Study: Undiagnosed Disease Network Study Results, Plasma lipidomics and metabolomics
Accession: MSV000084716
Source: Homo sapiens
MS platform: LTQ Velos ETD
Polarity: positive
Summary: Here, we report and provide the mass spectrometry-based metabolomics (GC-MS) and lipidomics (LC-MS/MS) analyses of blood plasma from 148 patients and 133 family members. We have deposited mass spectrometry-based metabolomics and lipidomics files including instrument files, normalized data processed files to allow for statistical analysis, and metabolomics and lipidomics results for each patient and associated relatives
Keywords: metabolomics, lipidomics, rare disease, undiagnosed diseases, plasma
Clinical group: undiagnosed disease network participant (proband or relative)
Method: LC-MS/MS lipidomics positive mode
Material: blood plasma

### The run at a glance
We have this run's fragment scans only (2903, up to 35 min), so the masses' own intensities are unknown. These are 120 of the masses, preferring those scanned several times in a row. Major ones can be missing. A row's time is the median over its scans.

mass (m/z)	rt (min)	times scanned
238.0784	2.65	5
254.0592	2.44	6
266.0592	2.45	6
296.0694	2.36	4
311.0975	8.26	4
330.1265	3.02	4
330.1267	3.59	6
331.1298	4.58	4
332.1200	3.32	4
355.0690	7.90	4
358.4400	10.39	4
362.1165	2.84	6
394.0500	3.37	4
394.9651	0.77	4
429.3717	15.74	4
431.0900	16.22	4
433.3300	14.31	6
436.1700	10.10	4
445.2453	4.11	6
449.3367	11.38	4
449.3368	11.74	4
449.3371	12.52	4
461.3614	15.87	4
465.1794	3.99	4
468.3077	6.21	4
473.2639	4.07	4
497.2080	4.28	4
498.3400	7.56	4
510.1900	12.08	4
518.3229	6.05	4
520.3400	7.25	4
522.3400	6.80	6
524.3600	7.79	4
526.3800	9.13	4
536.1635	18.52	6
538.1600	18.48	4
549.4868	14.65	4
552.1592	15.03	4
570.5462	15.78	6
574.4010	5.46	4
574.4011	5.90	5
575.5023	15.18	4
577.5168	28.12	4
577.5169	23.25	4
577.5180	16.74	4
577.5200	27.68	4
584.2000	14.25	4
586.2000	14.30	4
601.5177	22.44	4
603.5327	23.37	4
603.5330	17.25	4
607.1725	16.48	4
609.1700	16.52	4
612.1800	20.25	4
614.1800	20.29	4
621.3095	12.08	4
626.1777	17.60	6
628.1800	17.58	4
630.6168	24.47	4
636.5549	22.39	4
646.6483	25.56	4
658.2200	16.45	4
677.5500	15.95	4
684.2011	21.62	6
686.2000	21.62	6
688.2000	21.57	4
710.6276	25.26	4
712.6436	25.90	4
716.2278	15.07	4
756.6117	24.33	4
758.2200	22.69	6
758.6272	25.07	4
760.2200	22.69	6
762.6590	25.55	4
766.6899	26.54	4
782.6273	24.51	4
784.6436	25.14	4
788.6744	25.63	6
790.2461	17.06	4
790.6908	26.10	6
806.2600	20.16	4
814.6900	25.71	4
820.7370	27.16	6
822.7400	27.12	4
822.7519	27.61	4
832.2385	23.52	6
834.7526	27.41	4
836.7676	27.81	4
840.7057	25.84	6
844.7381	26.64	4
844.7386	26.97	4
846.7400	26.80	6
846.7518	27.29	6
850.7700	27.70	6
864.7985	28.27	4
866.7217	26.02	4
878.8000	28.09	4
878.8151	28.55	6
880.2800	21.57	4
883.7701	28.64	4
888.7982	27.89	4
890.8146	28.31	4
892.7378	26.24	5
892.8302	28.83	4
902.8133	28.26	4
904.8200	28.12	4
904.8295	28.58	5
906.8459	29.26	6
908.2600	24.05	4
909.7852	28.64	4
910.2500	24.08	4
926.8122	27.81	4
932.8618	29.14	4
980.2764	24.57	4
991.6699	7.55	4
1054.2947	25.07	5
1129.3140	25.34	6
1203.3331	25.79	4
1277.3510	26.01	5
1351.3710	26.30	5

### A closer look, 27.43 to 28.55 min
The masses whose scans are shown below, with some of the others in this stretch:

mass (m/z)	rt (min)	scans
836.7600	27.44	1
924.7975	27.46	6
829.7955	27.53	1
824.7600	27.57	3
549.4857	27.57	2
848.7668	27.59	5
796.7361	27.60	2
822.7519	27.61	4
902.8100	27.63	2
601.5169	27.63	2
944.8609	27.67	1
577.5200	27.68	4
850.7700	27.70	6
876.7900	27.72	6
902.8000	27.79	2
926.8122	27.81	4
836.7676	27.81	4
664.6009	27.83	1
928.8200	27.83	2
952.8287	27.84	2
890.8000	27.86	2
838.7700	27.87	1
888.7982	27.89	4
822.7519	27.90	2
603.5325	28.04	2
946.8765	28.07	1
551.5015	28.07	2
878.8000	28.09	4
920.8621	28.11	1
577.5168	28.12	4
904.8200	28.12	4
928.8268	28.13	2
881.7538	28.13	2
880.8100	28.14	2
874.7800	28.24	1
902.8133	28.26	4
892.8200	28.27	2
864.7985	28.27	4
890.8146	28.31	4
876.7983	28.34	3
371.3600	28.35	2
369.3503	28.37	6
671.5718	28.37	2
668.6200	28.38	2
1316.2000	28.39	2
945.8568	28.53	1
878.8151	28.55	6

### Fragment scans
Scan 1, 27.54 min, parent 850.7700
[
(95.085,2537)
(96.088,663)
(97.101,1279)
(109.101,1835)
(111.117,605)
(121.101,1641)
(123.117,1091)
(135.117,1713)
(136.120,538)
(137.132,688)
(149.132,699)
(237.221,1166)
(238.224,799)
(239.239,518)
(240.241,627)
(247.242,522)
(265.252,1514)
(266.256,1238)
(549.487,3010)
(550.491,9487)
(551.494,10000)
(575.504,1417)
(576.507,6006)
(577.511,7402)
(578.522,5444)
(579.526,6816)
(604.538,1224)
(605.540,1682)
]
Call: Best ion formula, uncertain: C53H102NO6+. The selected precursor is its M+2 isotope peak.

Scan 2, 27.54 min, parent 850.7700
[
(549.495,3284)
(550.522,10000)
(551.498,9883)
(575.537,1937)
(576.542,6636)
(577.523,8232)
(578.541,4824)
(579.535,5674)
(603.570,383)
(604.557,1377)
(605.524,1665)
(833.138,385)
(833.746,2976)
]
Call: Best ion formula, uncertain: C53H102NO6+. The selected precursor is its M+2 isotope peak.

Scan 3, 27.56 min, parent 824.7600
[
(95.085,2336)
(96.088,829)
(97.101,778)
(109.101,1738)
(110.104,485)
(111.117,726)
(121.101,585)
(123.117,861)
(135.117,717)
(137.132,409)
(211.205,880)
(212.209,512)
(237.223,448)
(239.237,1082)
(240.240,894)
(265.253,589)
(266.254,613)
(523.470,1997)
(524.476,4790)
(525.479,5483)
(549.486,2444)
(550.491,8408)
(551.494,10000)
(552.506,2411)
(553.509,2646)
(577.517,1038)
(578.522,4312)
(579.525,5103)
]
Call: Best ion formula, uncertain: C51H100NO6+. The selected precursor is its M+2 isotope peak.

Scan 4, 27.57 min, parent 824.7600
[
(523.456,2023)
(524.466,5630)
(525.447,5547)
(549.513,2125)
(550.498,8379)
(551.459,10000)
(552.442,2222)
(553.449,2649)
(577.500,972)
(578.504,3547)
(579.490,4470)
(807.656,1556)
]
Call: Best ion formula, uncertain: C51H100NO6+. The selected precursor is its M+2 isotope peak.

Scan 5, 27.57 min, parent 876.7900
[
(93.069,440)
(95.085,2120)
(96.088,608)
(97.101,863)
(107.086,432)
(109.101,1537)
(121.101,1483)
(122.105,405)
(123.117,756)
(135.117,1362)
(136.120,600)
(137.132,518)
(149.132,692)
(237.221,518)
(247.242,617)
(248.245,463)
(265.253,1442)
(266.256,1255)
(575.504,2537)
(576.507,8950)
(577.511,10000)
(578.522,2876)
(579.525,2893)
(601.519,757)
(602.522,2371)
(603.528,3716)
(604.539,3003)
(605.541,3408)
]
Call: Best ion formula, uncertain: C55H104NO6+. The selected precursor is its M+2 isotope peak.

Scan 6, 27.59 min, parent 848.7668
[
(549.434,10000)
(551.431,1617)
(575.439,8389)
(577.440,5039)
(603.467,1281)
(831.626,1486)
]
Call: Best ion formula, uncertain: C53H102NO6+. This scan alone may not settle the call. Some main peaks are unassigned, so the spectrum may be mixed.

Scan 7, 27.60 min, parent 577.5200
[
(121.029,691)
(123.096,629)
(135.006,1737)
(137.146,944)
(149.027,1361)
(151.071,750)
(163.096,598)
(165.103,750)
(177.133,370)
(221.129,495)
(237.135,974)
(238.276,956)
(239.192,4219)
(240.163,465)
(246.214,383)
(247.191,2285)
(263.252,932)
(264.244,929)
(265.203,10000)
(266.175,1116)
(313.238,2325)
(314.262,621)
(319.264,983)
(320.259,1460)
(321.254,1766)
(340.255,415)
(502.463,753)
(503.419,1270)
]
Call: Best ion formula, uncertain: C37H69O4+. This scan alone may not settle the call. Some main peaks are unassigned, so the spectrum may be mixed.

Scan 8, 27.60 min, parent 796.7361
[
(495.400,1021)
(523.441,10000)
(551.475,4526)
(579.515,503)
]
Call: Best ion formula, uncertain: C49H98NO6+. Some main peaks are unassigned, so the spectrum may be mixed.

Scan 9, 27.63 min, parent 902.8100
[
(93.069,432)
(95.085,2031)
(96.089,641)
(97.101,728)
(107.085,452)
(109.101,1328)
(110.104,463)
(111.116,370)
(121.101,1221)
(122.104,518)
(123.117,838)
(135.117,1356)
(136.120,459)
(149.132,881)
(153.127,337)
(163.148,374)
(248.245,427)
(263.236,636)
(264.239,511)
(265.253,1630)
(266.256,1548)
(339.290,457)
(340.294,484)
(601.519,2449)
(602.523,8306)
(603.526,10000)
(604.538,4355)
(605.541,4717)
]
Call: Ion formula C57H108NO6+; adduct and structure open. This scan alone may not settle the call.

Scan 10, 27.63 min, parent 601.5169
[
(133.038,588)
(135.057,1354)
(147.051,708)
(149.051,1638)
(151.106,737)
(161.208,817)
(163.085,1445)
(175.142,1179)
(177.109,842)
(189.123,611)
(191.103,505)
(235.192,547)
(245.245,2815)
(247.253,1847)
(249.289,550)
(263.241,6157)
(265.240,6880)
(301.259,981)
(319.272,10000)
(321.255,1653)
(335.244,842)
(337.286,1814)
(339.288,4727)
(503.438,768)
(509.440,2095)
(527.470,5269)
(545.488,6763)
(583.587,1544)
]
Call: Best ion formula, uncertain: C39H69O4+. This scan alone may not settle the call. Some main peaks are unassigned, so the spectrum may be mixed.

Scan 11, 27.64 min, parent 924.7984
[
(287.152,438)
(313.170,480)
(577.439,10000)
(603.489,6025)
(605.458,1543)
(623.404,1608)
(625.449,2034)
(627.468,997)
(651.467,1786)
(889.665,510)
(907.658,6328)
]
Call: Best ion formula, uncertain: C59H106NO6+.

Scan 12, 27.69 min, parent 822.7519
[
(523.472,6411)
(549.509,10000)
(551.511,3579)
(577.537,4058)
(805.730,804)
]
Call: Best ion formula, uncertain: C51H100NO6+. Confidence 0.78.
Peak formulas, by exact mass: 805.730 C51H97O6+ (NH3 lost) | 523.472 C33H63O4+

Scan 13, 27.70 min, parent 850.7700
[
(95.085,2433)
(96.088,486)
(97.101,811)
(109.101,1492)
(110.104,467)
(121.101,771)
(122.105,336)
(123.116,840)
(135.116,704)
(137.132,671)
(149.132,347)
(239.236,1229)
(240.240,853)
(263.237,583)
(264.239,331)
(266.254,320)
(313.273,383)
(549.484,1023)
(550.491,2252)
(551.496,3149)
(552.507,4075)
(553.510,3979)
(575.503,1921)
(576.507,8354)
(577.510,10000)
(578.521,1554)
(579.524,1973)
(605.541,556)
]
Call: Best ion formula, uncertain: C53H102NO6+. The selected precursor is its M+2 isotope peak.

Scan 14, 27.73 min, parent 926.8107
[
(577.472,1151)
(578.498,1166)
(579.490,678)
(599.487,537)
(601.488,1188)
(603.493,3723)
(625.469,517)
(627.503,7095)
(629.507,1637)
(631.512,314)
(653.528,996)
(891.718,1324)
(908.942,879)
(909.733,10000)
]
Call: Ion formula C59H108NO6+; adduct and structure open. This scan alone may not settle the call.

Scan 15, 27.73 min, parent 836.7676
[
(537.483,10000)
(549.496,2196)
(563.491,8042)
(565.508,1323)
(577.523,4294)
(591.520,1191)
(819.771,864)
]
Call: Best ion formula, uncertain: C52H102NO6+. This scan alone may not settle the call.

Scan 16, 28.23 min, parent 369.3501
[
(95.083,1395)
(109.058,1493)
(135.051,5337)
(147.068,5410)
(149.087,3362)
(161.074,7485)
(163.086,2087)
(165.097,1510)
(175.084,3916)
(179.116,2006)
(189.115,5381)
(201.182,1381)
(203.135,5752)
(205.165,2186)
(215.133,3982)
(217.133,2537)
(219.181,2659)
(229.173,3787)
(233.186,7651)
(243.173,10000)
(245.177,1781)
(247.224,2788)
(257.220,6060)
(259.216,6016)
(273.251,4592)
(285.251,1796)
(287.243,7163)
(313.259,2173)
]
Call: Ion formula C27H45+; adduct and structure open. This scan alone may not settle the call. Some main peaks are unassigned, so the spectrum may be mixed.

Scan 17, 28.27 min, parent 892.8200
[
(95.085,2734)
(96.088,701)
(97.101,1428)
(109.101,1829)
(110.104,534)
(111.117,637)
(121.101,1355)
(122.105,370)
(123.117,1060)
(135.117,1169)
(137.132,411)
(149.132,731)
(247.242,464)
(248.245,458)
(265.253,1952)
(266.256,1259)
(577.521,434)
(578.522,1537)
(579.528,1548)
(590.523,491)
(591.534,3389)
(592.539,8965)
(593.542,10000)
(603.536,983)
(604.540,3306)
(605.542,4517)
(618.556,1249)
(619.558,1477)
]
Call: Best ion formula, uncertain: C56H108NO6+. The selected precursor is its M+2 isotope peak.

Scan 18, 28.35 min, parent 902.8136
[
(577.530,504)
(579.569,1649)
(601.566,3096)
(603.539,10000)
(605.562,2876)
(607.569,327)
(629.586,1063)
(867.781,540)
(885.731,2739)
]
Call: Ion formula C57H108NO6+; adduct and structure open.

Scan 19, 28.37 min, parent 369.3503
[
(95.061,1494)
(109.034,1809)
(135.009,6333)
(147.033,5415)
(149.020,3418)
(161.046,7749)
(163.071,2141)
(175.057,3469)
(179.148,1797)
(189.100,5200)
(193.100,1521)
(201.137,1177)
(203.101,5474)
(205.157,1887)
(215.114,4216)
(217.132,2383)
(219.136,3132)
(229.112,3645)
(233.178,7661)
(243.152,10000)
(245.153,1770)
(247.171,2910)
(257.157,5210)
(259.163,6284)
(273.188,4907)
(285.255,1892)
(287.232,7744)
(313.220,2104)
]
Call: Ion formula C27H45+; adduct and structure open. This scan alone may not settle the call. Some main peaks are unassigned, so the spectrum may be mixed.

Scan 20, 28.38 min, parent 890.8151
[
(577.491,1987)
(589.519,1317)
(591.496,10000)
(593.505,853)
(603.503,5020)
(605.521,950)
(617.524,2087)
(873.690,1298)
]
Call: Best ion formula, uncertain: C56H108NO6+.
Peak formulas, by exact mass: 591.496 C37H67O5+ | 589.519 C38H69O4+

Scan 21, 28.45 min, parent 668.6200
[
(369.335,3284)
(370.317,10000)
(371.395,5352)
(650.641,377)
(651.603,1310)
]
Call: Best ion formula, uncertain: C41H82NO5+. This scan alone may not settle the call.

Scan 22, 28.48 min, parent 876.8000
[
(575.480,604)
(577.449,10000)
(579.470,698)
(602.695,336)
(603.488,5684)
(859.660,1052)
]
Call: Ion formula C55H106NO6+; adduct and structure open. This scan alone may not settle the call. Some main peaks are unassigned, so the spectrum may be mixed.

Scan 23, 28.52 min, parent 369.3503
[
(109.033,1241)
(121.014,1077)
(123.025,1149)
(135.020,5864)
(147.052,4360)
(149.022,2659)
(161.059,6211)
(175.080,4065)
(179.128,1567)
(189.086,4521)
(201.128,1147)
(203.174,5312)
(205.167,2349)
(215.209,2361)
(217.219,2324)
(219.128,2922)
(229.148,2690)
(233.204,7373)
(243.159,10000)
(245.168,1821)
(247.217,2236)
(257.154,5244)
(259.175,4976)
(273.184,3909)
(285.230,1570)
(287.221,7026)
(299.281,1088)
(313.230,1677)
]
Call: Ion formula C27H45+; adduct and structure open. This scan alone may not settle the call. Some main peaks are unassigned, so the spectrum may be mixed.

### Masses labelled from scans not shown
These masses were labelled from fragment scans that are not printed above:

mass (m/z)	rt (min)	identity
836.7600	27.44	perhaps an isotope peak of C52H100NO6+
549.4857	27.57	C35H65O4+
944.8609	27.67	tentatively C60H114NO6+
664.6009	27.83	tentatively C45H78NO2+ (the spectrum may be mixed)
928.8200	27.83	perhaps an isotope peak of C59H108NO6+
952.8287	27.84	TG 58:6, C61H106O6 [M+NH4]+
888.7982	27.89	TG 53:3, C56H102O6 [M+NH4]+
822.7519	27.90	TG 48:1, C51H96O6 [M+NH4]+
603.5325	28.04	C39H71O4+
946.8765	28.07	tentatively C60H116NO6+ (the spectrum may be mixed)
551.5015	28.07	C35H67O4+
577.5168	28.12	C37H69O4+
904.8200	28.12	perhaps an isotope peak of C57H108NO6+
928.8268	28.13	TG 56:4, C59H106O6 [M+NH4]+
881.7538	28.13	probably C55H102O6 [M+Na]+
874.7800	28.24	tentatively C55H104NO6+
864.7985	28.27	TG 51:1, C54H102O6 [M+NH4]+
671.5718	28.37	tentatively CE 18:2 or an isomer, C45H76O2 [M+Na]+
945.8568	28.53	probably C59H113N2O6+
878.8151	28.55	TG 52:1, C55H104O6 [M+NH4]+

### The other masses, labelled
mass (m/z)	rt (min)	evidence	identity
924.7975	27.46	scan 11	tentatively C59H106NO6+
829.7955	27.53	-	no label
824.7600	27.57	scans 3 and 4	perhaps an isotope peak of C51H100NO6+
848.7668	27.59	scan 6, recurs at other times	tentatively C53H102NO6+ (the spectrum may be mixed) (perhaps background, or a peak's tail)
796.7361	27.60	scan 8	tentatively C49H98NO6+ (the spectrum may be mixed)
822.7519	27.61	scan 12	tentatively C51H100NO6+
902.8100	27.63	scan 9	probably C57H108NO6+
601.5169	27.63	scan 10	tentatively C39H69O4+ (the spectrum may be mixed)
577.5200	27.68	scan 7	tentatively C37H69O4+ (the spectrum may be mixed)
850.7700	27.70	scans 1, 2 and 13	perhaps an isotope peak of C53H102NO6+
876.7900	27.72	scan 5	perhaps an isotope peak of C55H104NO6+
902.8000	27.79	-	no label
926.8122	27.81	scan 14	probably C59H108NO6+
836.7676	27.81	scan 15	tentatively C52H102NO6+
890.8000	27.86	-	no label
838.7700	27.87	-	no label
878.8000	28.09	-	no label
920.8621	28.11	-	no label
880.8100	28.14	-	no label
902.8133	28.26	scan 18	probably C57H108NO6+
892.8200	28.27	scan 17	perhaps an isotope peak of C56H108NO6+
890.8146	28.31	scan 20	tentatively C56H108NO6+
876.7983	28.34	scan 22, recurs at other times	probably C55H106NO6+ (the spectrum may be mixed) (perhaps background, or a peak's tail)
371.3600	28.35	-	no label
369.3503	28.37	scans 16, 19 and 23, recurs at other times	probably C27H45+ (the spectrum may be mixed) (perhaps background, or a peak's tail)
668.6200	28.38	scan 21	tentatively C41H82NO5+
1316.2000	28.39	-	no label